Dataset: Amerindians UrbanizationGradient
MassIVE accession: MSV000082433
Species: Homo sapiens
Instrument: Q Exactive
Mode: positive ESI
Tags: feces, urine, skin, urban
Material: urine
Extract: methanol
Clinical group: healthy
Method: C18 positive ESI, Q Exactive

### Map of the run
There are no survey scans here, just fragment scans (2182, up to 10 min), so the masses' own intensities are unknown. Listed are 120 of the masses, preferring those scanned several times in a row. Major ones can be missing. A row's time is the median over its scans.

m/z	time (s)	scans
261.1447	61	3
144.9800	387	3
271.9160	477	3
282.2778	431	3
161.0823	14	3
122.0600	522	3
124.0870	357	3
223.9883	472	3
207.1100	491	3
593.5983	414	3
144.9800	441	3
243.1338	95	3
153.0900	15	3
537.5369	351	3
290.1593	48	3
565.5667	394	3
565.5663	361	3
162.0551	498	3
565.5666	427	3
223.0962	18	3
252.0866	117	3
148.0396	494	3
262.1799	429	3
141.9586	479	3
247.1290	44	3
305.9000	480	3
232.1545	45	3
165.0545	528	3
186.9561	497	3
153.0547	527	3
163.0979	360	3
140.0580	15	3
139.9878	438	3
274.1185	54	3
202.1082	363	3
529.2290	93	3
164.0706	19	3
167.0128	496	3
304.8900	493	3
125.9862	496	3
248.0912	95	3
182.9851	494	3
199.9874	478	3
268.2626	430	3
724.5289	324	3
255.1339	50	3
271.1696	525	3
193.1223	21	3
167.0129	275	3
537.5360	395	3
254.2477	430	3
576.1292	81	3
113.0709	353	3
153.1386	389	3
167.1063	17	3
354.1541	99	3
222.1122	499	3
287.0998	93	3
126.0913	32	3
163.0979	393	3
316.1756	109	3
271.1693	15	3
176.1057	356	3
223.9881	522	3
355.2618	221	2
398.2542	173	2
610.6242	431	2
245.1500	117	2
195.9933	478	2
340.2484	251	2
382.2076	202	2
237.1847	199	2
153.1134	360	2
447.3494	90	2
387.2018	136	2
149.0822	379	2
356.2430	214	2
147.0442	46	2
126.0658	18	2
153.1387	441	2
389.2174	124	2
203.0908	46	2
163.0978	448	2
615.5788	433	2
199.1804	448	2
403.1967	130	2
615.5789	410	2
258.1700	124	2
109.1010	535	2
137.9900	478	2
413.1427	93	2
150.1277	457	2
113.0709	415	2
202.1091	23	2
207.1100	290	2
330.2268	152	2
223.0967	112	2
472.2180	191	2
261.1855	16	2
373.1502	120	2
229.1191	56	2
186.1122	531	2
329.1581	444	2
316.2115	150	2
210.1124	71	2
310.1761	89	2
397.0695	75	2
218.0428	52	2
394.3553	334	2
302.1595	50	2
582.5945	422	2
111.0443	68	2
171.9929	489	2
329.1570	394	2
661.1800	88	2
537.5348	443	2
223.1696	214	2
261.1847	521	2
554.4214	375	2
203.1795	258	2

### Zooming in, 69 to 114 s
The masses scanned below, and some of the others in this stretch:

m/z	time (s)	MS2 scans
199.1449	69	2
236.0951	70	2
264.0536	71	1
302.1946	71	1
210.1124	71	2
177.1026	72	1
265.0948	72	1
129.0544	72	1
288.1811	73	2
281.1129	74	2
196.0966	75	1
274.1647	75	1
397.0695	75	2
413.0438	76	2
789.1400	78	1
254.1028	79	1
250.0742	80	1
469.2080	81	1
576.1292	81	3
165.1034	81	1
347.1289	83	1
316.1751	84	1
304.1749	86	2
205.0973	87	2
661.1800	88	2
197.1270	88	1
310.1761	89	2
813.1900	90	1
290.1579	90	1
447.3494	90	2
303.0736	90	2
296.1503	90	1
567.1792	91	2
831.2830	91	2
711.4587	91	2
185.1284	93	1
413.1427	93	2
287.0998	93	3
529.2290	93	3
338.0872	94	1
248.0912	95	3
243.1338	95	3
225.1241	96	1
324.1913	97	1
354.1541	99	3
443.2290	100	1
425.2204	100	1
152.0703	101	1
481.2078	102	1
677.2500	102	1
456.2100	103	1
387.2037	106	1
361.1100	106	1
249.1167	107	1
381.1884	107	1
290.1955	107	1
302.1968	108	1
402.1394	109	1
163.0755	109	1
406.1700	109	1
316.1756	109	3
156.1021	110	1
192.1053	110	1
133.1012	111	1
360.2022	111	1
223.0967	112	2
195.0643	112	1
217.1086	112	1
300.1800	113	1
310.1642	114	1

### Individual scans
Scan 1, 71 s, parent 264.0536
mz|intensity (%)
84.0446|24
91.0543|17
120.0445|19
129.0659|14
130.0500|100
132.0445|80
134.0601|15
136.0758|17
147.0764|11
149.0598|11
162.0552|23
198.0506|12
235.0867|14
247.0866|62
By mass alone: 130.0500 C5H8NO3+, 91.0543 C7H7+, 84.0446 C4H6NO+. Commonly read as 91.0543 (benzyl or tropylium), 84.0446 (glutamate or glutamine fragment), though other structures fit.

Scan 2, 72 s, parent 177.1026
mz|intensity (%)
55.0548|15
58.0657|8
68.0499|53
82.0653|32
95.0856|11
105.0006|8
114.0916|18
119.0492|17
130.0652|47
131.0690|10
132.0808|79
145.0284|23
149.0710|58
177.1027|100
Fragment formulas: 149.0710 C8H9N2O+, 132.0808 C9H10N+. Tentative composition C10H13N2O+. Confidence 0.55.

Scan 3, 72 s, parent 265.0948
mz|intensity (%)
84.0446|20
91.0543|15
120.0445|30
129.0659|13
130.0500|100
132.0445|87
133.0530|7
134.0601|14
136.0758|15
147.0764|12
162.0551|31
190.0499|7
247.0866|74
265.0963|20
Tentatively Benzamide, NC(=O)c1ccccc1 (C7H7NO, [2M+Na]+). Another ion of the same compound would help confirm this. Confidence 0.51.

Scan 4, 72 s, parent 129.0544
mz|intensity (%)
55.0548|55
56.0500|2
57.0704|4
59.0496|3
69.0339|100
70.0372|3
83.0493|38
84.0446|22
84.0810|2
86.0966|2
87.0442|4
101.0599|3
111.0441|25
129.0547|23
Peaks explained: 83.0493 C5H7O+, 69.0339 C4H5O+, 55.0548 C4H7+. Ion formula C6H9O3+; adduct and structure open. Confidence 1.00.

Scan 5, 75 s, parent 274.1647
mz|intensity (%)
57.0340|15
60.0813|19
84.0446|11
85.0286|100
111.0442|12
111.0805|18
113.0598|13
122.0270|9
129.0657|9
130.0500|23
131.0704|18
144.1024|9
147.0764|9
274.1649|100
Peaks explained: 131.0704 C6H11O3+, 130.0500 C5H8NO3+, 111.0805 C7H11O+, 85.0286 C4H5O2+, 60.0813 C3H10N+, 57.0340 C3H5O+. Lipid: CAR 6:1;O (C13H23NO5, [M+H]+). Only the carbons, unsaturation and extra oxygens of the chain are known.

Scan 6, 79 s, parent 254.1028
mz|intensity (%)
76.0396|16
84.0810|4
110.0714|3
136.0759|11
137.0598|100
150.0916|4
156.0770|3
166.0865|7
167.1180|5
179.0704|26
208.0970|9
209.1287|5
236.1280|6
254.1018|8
Assigned product ions: 208.0970 C11H14NO3+, 179.0704 C10H11O3+, 166.0865 C9H12NO2+, 137.0598 C8H9O2+, 136.0759 C8H10NO+, 76.0396 C2H6NO2+. Ion C12H16NO5+, likely [M+H]+ of C12H15NO5; structure open. Confidence 0.97.

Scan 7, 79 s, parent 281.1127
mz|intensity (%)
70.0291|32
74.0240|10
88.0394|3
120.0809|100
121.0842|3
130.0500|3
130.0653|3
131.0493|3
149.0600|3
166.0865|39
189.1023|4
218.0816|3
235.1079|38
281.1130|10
Fragments: 235.1079 C12H15N2O3+, 166.0865 C9H12NO2+, 120.0809 C8H10N+. Ion formula C13H17N2O5+; adduct and structure open. Confidence 1.00.

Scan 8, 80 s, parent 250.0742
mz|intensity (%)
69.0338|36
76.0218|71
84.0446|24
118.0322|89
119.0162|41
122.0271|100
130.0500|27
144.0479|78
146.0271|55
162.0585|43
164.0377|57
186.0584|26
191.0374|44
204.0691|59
Fragment formulas: 122.0271 C3H8NO2S+, 118.0322 C4H8NOS+. Ion C9H16NO5S+, likely [M+H]+ of C9H15NO5S; structure open. Confidence 1.00.
Possible structures for C9H15NO5S [M+H]+ (probability): 3-[(2R)-2-acetamido-2-carboxyethyl]sulfanylbutanoic acid, CC(=O)NC(CSC(C)CC(=O)O)C(=O)O: 0.35; CC(=O)NC(CSCC(C)C(=O)O)C(=O)O: 0.11; other: 0.54

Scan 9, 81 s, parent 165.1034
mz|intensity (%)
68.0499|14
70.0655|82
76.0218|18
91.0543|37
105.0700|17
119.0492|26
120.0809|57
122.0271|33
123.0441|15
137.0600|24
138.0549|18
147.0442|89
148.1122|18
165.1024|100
Fragment formulas: 120.0809 C8H10N+, 119.0492 C8H7O+, 91.0543 C7H7+, 70.0655 C4H8N+. Ion C9H13N2O+, likely [M+H]+ of C9H12N2O; structure open. Confidence 0.76.

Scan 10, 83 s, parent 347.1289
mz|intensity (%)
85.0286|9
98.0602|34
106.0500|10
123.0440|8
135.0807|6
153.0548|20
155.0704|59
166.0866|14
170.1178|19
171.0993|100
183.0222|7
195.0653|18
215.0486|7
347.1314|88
Ion C13H24NaO9+, likely [M+Na]+ of C13H24O9; structure open. A better scan would help confirm this. Confidence 0.70.

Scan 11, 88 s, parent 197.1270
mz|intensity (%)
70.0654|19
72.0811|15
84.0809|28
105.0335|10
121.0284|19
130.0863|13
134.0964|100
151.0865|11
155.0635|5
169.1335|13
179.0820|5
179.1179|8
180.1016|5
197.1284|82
Tentative composition C10H17N2O2+. Confidence 0.90.
Possible structures (probability): alpha-Amino-1H-pyrrole-1-hexanoic acid, NC(CCCCn1cccc1)C(=O)O as [M+H]+: 0.43; Amyclenomycin, NC1C=CC(CCC(N)C(=O)O)C=C1 as [M+H]+: 0.05; N-Methylphenylalanine, CNC(Cc1ccccc1)C(=O)O as [M+NH4]+: 0.03; other: 0.49

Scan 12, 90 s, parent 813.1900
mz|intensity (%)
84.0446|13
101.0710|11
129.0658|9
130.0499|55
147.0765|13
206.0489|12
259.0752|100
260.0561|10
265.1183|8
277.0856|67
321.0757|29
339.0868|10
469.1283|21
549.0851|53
By mass alone: 147.0765 C5H11N2O3+, 130.0499 C5H8NO3+, 129.0658 C5H9N2O2+, 101.0710 C4H9N2O+, 84.0446 C4H6NO+.

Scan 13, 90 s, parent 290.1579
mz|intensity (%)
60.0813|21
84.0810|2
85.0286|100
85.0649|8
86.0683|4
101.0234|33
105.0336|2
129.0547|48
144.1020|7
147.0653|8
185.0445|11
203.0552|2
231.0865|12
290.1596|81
Assigned ions: 231.0865 C10H15O6+, 129.0547 C6H9O3+, 101.0234 C4H5O3+, 85.0649 C5H9O+, 85.0286 C4H5O2+, 60.0813 C3H10N+. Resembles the [M]+ spectrum of CAR 5:0 (m/z 246.1700); the precursor differs by +CO2. That gives C13H24NO6+. Likely change: a carboxyl group added. Treat the relationship as a lead only.

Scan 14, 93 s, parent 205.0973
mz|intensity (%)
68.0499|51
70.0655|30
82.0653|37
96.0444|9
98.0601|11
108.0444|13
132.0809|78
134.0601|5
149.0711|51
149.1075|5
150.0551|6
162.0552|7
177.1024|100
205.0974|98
Fragments: 177.1024 C10H13N2O+, 132.0809 C9H10N+, 68.0499 C4H6N+. Ion formula C11H13N2O2+; adduct and structure open. Confidence 0.99.

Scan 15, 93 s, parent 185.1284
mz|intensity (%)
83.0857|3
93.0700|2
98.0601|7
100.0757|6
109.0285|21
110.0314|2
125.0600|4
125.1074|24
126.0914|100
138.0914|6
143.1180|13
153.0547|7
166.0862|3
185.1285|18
Assigned ions: 143.1180 C7H15N2O+, 126.0914 C7H12NO+, 125.1074 C7H13N2+. Tentatively N-[3-(2-oxopyrrolidin-1-yl)propyl]acetamide, CC(=O)NCCCN1CCCC1=O (C9H16N2O2, [M+H]+). Confidence 0.53.
Possible structures for C9H16N2O2 [M+H]+ (probability): N-[3-(2-oxopyrrolidin-1-yl)propyl]acetamide, CC(=O)NCCCN1CCCC1=O: 0.53; other: 0.47

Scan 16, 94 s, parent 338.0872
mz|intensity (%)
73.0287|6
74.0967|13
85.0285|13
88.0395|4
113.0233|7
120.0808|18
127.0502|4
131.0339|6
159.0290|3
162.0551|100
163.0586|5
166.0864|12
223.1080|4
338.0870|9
Peaks explained: 162.0551 C9H8NO2+, 120.0808 C8H10N+. Ion C15H16NO8+, likely [M+H]+ of C15H15NO8; structure open. Confidence 0.85. Likely class: Organooxygen compounds.

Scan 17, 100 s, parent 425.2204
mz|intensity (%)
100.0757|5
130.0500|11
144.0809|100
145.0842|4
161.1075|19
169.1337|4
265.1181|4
By mass alone: 161.1075 C10H13N2+, 144.0809 C10H10N+, 130.0500 C5H8NO3+.

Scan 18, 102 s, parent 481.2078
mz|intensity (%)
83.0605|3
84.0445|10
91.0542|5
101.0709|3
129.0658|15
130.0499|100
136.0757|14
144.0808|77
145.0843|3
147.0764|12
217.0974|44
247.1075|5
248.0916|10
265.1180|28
By mass alone: 147.0764 C5H11N2O3+, 144.0808 C10H10N+, 130.0499 C5H8NO3+, 129.0658 C5H9N2O2+, 84.0445 C4H6NO+.

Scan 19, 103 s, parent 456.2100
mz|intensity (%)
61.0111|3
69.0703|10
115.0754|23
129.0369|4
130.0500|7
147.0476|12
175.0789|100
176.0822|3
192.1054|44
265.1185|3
By mass alone: 130.0500 C5H8NO3+, 69.0703 C5H9+.

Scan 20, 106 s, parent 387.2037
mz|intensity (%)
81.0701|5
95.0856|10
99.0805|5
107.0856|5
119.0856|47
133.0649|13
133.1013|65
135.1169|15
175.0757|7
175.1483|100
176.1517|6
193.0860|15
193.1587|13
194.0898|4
Peaks explained: 193.1587 C13H21O+, 193.0860 C11H13O3+, 175.1483 C13H19+, 135.1169 C10H15+, 133.1013 C10H13+, 119.0856 C9H11+. Ion C19H31O8+, likely [M+H]+ of C19H30O8; structure open. Confidence 0.82.

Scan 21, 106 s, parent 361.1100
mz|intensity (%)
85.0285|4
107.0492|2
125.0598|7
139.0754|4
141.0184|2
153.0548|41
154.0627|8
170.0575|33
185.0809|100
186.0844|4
Candidate ion formulas, none certain: C19H21O5S+ 0.46.

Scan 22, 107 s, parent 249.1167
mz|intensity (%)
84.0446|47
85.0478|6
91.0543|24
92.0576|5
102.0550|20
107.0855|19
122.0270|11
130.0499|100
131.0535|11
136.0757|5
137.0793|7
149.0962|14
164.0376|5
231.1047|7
By mass alone: 107.0855 C8H11+, 91.0543 C7H7+. Commonly read as 91.0543 (benzyl or tropylium), though other structures fit.

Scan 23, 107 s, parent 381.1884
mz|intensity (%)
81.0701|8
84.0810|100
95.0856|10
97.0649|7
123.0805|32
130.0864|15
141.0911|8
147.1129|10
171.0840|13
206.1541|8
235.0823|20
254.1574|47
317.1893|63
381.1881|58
Candidate ion formulas, none certain: C16H33N2O4S2+ 0.11. By mass alone: 147.1129 C6H15N2O2+, 95.0856 C7H11+, 84.0810 C5H10N+, 81.0701 C6H9+. Commonly read as 84.0810 (lysine or pipecolate immonium), though other structures fit.

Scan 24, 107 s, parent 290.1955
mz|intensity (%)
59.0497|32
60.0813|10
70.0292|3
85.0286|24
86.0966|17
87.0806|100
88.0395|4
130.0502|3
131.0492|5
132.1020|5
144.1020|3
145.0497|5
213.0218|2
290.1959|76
Tentatively the lipid CAR 7:0;O (C14H27NO5, [M+H]+). A better scan would help confirm this. Confidence 0.61.

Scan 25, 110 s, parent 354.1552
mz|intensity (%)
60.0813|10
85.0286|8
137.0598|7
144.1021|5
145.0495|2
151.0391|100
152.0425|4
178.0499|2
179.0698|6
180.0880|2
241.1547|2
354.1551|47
Fragment formulas: 151.0391 C8H7O3+, 85.0286 C4H5O2+, 60.0813 C3H10N+. Ion C17H24NO7+, likely [M+H]+ of C17H23NO7; structure open. Confidence 0.82.
Possible structures for C17H23NO7 [M+H]+ (probability): COc1cc(C(=O)CC(=O)OC(CC(=O)[O-])C[N+](C)(C)C)ccc1O (in silico): 0.19; other: 0.81

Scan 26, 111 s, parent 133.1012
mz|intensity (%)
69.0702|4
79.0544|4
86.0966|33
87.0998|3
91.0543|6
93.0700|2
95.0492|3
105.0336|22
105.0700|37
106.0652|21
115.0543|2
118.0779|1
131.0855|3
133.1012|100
Precursor loses C2H4 to 105.0700, C3H6 to 91.0543. By mass alone: 131.0855 C10H11+, 105.0700 C8H9+, 91.0543 C7H7+, 79.0544 C6H7+. Commonly read as 91.0543 (benzyl or tropylium), though other structures fit.

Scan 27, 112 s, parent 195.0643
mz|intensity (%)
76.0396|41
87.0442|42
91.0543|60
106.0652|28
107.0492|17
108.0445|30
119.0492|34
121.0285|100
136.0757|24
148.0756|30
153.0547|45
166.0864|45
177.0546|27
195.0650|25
Assigned ions: 153.0547 C8H9O3+, 121.0285 C7H5O2+, 91.0543 C7H7+. Ion C10H11O4+, likely [M+H]+ of C10H10O4; structure open. Confidence 0.73.

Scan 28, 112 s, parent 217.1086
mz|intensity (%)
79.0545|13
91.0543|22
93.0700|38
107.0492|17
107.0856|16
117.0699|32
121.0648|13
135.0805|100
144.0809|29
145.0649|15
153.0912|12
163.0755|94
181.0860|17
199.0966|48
Ion C10H17O5+, likely [M+H]+ of C10H16O5; structure open. A better scan would help confirm this. Confidence 0.79.

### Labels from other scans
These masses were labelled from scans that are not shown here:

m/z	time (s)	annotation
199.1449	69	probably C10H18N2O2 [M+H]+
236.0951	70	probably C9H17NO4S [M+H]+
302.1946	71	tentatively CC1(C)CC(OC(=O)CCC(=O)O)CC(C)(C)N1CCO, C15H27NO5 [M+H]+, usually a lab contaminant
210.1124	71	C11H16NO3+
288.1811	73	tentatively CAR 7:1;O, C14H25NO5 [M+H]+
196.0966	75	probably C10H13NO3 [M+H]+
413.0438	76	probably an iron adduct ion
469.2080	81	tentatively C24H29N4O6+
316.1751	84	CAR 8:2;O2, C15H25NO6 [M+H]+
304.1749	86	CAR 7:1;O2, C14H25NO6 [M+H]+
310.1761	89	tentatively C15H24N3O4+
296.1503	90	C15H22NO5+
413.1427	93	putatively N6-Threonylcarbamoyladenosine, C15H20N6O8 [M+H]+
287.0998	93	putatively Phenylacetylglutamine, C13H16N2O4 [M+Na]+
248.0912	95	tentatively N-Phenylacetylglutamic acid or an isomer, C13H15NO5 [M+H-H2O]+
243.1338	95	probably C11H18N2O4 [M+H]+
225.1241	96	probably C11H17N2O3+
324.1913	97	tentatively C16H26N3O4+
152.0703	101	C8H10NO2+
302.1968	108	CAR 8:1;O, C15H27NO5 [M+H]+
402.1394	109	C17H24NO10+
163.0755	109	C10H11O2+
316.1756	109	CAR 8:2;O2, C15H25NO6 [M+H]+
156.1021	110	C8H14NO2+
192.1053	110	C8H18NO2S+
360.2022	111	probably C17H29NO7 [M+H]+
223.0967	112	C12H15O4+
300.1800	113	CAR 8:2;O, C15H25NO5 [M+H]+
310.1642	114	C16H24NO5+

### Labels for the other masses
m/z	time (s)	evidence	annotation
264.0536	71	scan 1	no label
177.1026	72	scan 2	tentatively C10H13N2O+
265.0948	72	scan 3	tentatively Benzamide, C7H7NO [2M+Na]+
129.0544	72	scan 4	C6H9O3+
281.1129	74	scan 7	C13H17N2O5+
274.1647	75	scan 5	CAR 6:1;O, C13H23NO5 [M+H]+
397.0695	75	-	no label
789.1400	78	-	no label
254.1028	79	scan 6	probably C12H15NO5 [M+H]+
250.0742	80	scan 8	probably C9H15NO5S [M+H]+
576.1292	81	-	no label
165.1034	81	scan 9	probably C9H12N2O [M+H]+
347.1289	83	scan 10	probably C13H24O9 [M+Na]+
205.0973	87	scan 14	C11H13N2O2+
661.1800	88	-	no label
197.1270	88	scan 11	tentatively C10H17N2O2+
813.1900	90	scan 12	no label
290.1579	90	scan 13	C13H24NO6+
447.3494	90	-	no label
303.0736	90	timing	probably [M+K]+ of the molecule that gives 287.0998 (putatively Phenylacetylglutamine)
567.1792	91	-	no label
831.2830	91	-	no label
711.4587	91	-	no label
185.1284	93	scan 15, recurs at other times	tentatively N-[3-(2-oxopyrrolidin-1-yl)propyl]acetamide, C9H16N2O2 [M+H]+ (perhaps background, or a peak's tail)
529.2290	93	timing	probably [2M+H]+ of the molecule that gives 287.0998 (putatively Phenylacetylglutamine)
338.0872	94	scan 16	probably C15H15NO8 [M+H]+
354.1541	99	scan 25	probably C17H23NO7 [M+H]+
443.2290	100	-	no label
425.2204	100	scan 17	no label
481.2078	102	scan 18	no label
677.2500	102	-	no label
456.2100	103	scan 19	no label
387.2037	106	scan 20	probably C19H30O8 [M+H]+
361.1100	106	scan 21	no label
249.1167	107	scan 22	no label
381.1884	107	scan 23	no label
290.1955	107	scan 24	tentatively CAR 7:0;O, C14H27NO5 [M+H]+
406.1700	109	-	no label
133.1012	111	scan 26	no label
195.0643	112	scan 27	probably C10H10O4 [M+H]+
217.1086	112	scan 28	probably C10H16O5 [M+H]+

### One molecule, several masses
- At 93 s, 3 masses probably come from one molecule, putatively Phenylacetylglutamine (C13H16N2O4): 287.0998 [M+Na]+, 303.0736 [M+K]+ and 529.2290 [2M+H]+.